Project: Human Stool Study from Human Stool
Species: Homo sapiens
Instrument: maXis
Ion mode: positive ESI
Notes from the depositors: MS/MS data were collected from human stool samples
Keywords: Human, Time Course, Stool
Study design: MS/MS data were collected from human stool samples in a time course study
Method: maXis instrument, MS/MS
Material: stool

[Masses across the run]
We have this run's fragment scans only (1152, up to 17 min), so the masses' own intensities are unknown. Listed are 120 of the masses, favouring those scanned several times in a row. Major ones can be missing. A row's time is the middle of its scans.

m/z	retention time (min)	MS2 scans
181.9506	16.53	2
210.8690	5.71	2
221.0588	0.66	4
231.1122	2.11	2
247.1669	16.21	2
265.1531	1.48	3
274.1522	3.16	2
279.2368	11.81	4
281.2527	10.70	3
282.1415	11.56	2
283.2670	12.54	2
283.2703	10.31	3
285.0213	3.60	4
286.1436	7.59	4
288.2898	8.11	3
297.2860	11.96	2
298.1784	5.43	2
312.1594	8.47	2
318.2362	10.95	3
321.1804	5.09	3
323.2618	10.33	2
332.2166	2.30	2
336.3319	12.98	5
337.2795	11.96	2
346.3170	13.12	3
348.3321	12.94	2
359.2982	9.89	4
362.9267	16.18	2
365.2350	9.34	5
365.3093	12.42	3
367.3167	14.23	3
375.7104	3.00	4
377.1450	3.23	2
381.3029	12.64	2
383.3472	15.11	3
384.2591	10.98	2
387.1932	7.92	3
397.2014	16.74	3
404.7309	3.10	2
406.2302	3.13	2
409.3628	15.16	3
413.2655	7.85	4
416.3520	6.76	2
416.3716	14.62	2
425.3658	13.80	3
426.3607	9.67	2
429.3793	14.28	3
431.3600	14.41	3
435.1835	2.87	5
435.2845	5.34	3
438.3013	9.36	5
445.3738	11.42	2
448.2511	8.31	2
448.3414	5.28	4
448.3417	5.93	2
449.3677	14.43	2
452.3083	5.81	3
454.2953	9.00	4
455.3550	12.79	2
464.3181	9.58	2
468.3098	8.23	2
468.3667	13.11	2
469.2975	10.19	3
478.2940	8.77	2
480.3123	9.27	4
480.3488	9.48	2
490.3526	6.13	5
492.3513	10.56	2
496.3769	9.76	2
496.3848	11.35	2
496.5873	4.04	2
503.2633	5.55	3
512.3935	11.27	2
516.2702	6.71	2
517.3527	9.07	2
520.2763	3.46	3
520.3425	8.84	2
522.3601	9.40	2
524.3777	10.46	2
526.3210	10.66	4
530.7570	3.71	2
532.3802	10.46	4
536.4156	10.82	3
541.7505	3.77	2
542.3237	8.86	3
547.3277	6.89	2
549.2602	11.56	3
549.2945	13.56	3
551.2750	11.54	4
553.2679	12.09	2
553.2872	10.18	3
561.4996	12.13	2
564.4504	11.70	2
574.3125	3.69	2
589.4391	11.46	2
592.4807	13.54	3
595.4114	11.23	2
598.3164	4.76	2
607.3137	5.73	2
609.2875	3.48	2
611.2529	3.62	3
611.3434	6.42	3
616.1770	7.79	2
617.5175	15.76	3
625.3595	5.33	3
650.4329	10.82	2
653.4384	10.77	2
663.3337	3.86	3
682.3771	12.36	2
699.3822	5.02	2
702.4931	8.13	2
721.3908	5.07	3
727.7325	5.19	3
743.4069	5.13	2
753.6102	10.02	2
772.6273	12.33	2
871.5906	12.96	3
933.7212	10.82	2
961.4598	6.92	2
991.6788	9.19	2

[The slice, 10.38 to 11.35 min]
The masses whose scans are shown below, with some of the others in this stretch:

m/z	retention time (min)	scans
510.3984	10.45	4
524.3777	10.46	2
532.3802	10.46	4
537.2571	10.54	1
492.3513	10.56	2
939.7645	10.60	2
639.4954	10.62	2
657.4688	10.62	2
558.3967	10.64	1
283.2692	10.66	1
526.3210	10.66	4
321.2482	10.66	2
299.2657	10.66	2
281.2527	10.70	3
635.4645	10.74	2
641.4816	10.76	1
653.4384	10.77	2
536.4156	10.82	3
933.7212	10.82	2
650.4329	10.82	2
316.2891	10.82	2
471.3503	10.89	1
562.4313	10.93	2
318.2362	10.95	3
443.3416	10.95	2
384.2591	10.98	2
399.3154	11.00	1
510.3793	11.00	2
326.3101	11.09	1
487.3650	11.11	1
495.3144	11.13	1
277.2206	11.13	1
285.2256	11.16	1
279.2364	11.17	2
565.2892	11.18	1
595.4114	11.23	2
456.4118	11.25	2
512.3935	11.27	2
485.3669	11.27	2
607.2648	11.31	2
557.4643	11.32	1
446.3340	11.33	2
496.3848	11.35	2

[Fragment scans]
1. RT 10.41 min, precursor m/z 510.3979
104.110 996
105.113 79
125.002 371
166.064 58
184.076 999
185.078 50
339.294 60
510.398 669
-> Composition C26H57NO6P+; not identified further.

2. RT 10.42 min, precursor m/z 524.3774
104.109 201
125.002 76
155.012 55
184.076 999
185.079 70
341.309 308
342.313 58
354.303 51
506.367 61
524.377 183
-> Composition C26H55NO7P+; not identified further. Likely class: Glycerophospholipids.

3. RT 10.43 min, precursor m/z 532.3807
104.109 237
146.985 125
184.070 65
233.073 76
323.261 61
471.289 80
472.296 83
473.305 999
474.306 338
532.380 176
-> Mass differences fit C3H9N to 473.305. Ion formula probably C26H56NNaO6P+. A better scan would help confirm this.

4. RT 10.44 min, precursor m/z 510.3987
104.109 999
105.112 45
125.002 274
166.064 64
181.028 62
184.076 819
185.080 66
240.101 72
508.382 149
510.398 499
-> Assigned product ions: 125.002 C2H6O4P+, 104.109 C5H14NO+. Likely the lipid LPC O-18:0 (C26H56NO6P, [M+H]+).

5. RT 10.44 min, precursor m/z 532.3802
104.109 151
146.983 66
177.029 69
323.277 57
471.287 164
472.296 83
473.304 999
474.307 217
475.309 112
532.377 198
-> Appears at about the same time as scan 4, and together they fit one molecule, C26H56NO6P, as [M+H]+ there and [M+Na]+ here. So this ion is probably C26H56NNaO6P+.

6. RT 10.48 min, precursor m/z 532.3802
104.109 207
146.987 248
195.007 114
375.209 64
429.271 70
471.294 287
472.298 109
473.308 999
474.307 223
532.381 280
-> Appears at about the same time as scan 4, and together they fit one molecule, C26H56NO6P, as [M+H]+ there and [M+Na]+ here. Going by this scan only: Mass differences fit C3H9N to 473.308. By mass alone: 104.109 C5H14NO+. Possible markers: 104.109 (choline). No formula scored well. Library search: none.

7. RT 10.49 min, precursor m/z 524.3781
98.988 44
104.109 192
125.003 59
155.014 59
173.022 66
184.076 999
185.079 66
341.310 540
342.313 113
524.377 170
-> Composition C26H55NO7P+; not identified further. Likely class: Glycerophospholipids. A better scan would help confirm this.

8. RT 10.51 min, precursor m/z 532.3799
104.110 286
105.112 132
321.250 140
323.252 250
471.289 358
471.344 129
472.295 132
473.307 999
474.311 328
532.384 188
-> Comes out with scan 4, and the two masses fit one molecule, C26H56NO6P, as [M+H]+ there and [M+Na]+ here. Going by this scan only: Mass differences fit C3H9N to 473.307. Tentative formulas, best first: C28H55NO6P+ 0.10. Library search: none.

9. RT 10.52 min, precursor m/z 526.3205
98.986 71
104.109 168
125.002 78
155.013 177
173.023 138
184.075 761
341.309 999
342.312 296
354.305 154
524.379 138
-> Assigned product ions: 341.309 C21H41O3+, 104.109 C5H14NO+, 98.986 H4O4P+. A weak lead: LPS 18:0, C24H48NO9P, [M+H]+.

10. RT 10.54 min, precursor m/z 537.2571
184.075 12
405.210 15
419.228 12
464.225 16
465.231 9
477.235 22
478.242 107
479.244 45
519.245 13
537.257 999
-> Mass differences fit H2O to 519.245, C2H4O2 to 477.235. Ion C32H33N4O4+, likely [M+H]+ of C32H32N4O4; structure open. A better scan would help confirm this.
Structure candidates for C32H32N4O4 [M+H]+, most likely first: CCC1=C(C)C2=CC3=NC(=CC4=NC(=CC5=NC(=CC1=N2)C(C)=C5)C(C)=C4CCC(=O)O)C(CCC(=O)O)=C3C (0.10) | CCC1=C(C)C2=NC1=CC1=NC(=CC3=NC(=CC4=NC(=C2)C(C)=C4C(=O)O)C(CCC(=O)O)=C3C)C(C)=C1CC (0.03) | not listed (0.87)

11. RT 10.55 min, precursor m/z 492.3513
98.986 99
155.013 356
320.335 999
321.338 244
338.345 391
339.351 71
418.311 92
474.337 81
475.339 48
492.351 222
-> Likely the lipid LPE O-20:2 (C25H50NO6P, [M+H]+).

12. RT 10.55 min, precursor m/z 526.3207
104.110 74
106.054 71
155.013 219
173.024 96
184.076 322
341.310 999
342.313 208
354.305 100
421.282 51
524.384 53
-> A weak lead: LPS 18:0, C24H48NO9P, [M+H]+.

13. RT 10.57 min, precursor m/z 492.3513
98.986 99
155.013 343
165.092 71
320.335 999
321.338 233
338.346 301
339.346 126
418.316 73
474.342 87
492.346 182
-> Likely the lipid LPE O-20:2 (C25H50NO6P, [M+H]+).

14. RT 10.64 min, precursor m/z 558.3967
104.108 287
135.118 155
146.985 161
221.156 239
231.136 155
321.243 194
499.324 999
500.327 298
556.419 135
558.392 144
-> Mass differences fit C3H9N to 499.324. By mass alone: 104.108 C5H14NO+. Possible markers: 104.108 (choline). No formula scored well. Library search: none.

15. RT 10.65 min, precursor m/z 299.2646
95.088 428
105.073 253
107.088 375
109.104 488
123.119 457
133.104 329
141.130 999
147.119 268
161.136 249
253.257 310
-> No formula scored well. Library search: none.

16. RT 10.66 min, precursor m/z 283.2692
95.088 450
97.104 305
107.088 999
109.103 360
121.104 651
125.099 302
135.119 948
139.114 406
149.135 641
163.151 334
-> No formula scored well. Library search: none.

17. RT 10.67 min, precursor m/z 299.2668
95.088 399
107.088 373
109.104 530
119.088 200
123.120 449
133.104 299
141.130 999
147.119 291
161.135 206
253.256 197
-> No formula scored well. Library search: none.

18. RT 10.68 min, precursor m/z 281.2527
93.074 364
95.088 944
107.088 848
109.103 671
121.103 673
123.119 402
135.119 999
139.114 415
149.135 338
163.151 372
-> By mass alone: 163.151 C12H19+, 139.114 C9H15O+, 135.119 C10H15+, 95.088 C7H11+. No formula scored well. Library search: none.

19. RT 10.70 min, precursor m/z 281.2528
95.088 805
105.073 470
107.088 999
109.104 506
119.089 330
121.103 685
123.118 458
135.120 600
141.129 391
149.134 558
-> By mass alone: 121.103 C9H13+, 95.088 C7H11+. No formula scored well. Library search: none.

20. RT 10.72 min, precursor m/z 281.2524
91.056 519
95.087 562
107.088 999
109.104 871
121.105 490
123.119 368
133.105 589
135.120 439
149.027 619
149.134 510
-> By mass alone: 149.134 C11H17+, 123.119 C9H15+, 107.088 C8H11+. No formula scored well. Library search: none.

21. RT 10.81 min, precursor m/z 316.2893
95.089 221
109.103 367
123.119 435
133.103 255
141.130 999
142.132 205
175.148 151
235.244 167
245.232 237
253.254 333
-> Ion formula probably C18H38NO3+. A better scan would help confirm this.

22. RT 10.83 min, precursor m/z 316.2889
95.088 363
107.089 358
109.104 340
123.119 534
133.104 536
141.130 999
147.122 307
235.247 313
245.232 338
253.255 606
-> Ion formula probably C18H38NO3+. A better scan would help confirm this. Some main peaks are unassigned, so the spectrum may be mixed.

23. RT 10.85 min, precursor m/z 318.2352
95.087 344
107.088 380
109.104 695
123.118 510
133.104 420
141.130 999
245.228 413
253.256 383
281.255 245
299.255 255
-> By mass alone: 141.130 C9H17O+, 123.118 C9H15+, 95.087 C7H11+. No formula scored well. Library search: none.

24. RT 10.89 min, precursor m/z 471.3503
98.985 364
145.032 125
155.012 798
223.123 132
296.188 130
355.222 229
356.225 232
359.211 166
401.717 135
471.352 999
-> Composition C30H47O4+; not identified further. A better scan would help confirm this. Some main peaks are unassigned, so the spectrum may be mixed.

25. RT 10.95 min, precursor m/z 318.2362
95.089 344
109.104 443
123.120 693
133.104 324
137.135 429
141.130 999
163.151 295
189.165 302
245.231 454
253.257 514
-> By mass alone: 141.130 C9H17O+. No formula scored well. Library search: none.

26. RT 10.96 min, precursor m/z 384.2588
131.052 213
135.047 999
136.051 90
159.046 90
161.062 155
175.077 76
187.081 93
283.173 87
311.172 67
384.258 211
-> Composition C24H34NO3+; not identified further. A better scan would help confirm this. Some main peaks are unassigned, so the spectrum may be mixed.

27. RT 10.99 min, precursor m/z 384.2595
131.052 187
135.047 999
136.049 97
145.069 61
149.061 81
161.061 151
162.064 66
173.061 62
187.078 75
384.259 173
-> Tentative formulas, best first: C21H38NO3S+ 0.24. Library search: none.

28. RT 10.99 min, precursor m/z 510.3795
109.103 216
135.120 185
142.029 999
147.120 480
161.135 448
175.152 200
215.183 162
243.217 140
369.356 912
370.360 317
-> By mass alone: 109.103 C8H13+. No formula scored well. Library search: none.

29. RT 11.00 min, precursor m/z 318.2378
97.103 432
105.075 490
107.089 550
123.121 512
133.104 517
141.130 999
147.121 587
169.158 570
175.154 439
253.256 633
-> By mass alone: 97.103 C7H13+. No formula scored well. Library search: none.

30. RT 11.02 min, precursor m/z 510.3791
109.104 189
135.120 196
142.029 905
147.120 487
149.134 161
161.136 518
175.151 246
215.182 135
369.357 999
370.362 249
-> Mass differences fit C2H8NO4P to 369.357. By mass alone: 149.134 C11H17+. No formula scored well. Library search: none.

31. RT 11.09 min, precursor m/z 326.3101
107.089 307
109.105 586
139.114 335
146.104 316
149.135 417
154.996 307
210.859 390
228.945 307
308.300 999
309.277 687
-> Mass differences fit H2O to 308.300. Ion formula probably C20H40NO2+. A better scan would help confirm this. Some main peaks are unassigned, so the spectrum may be mixed.

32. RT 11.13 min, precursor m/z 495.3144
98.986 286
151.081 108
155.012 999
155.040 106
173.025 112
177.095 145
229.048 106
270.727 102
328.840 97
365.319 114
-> Ion formula probably C24H48O8P+. A better scan would help confirm this.

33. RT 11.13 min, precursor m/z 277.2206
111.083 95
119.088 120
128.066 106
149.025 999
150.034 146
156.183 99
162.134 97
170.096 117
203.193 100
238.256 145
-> No formula scored well. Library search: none.

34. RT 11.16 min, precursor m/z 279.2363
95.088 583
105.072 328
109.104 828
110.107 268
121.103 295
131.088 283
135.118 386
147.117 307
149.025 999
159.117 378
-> By mass alone: 135.118 C10H15+, 121.103 C9H13+. No formula scored well. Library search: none.

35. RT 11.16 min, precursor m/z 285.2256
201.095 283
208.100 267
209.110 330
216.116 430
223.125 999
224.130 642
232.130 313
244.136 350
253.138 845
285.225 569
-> No formula scored well. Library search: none.

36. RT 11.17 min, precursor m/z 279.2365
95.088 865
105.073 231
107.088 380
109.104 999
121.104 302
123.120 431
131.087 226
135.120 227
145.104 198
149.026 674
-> No formula scored well. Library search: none.

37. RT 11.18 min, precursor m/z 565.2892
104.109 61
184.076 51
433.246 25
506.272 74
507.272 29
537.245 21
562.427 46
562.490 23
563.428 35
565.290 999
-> Mass differences fit C5H8O4 to 433.246. By mass alone: 104.109 C5H14NO+. Possible markers: 104.109 (choline). Tentative formulas, best first: C27H41N4O9+ 0.09. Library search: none.

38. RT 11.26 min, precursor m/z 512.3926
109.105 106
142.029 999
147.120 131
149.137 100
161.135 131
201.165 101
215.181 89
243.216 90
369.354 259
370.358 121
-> Assigned product ions: 369.354 C27H45+, 215.181 C16H23+, 201.165 C15H21+, 161.135 C12H17+. Ion C29H55NO4P+, likely [M+H]+ of C29H54NO4P; structure open. Likely class: Steroids and steroid derivatives.
Structure candidates for C29H54NO4P [M+H]+, most likely first: CC(C)CCCC(C)C1CCC2C3CCC4CC(OP(=O)(O)OCCN)CCC4(C)C3CCC12C (in silico) (0.16) | not listed (0.84)

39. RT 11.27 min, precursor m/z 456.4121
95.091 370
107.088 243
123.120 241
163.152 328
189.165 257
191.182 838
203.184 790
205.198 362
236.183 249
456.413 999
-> By mass alone: 107.088 C8H11+. No formula scored well. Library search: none.

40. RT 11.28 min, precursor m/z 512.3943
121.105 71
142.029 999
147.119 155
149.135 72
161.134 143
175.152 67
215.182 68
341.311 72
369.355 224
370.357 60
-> Peaks explained: 369.355 C27H45+, 161.134 C12H17+, 147.119 C11H15+. Ion C29H55NO4P+, likely [M+H]+ of C29H54NO4P; structure open. Likely class: Steroids and steroid derivatives.
Structure candidates for C29H54NO4P [M+H]+, most likely first: CC(C)CCCC(C)C1CCC2C3CCC4CC(OP(=O)(O)OCCN)CCC4(C)C3CCC12C (in silico) (0.16) | not listed (0.84)

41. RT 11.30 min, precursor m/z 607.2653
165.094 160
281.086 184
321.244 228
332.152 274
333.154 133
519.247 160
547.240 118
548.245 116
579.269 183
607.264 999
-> Mass differences fit CO to 579.269. No formula scored well. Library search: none.

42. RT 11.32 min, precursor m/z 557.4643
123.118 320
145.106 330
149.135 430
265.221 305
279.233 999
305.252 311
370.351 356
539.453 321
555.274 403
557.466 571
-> The ion at 279.233 would be the monomer if this is a proton-bound dimer. Mass differences fit H2O to 539.453. By mass alone: 123.118 C9H15+. No formula scored well. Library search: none.

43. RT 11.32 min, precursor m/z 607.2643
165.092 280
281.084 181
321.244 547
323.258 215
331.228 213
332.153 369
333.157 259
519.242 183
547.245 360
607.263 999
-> Mass differences fit C2H4O2 to 547.245. No formula scored well. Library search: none.

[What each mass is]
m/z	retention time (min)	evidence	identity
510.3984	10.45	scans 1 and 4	likely LPC O-18:0, C26H56NO6P [M+H]+
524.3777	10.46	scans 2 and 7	C26H55NO7P+
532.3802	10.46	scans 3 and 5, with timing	probably [M+Na]+ of the molecule that gives 510.3984 (likely LPC O-18:0)
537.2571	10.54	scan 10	probably C32H32N4O4 [M+H]+
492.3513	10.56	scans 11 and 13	likely LPE O-20:2, C25H50NO6P [M+H]+
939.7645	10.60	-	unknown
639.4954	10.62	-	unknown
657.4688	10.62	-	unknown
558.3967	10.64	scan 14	unknown
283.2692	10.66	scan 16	unknown
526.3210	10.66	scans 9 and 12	tentatively LPS 18:0, C24H48NO9P [M+H]+
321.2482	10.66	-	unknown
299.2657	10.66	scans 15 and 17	unknown
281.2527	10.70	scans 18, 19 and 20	unknown
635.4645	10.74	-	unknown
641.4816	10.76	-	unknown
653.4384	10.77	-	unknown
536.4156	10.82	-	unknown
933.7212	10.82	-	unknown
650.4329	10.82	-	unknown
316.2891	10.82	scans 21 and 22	tentatively C18H38NO3+
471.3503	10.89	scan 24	probably C30H47O4+ (the spectrum may be mixed)
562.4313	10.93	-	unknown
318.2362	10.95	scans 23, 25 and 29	unknown
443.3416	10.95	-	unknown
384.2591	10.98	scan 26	probably C24H34NO3+ (the spectrum may be mixed)
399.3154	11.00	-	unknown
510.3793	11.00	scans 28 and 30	unknown
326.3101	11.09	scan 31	tentatively C20H40NO2+ (the spectrum may be mixed)
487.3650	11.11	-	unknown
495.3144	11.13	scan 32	tentatively C24H48O8P+
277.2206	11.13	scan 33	unknown
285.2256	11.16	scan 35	unknown
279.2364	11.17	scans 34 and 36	unknown
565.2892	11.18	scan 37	unknown
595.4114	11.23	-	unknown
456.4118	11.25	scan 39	unknown
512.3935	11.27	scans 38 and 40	probably C29H54NO4P [M+H]+
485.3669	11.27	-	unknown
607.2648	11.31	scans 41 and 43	unknown
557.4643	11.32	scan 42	unknown
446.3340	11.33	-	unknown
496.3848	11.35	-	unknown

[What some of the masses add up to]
- At 10.45 min, 2 masses probably come from one molecule, likely LPC O-18:0 (C26H56NO6P): 510.3984 [M+H]+ and 532.3802 [M+Na]+.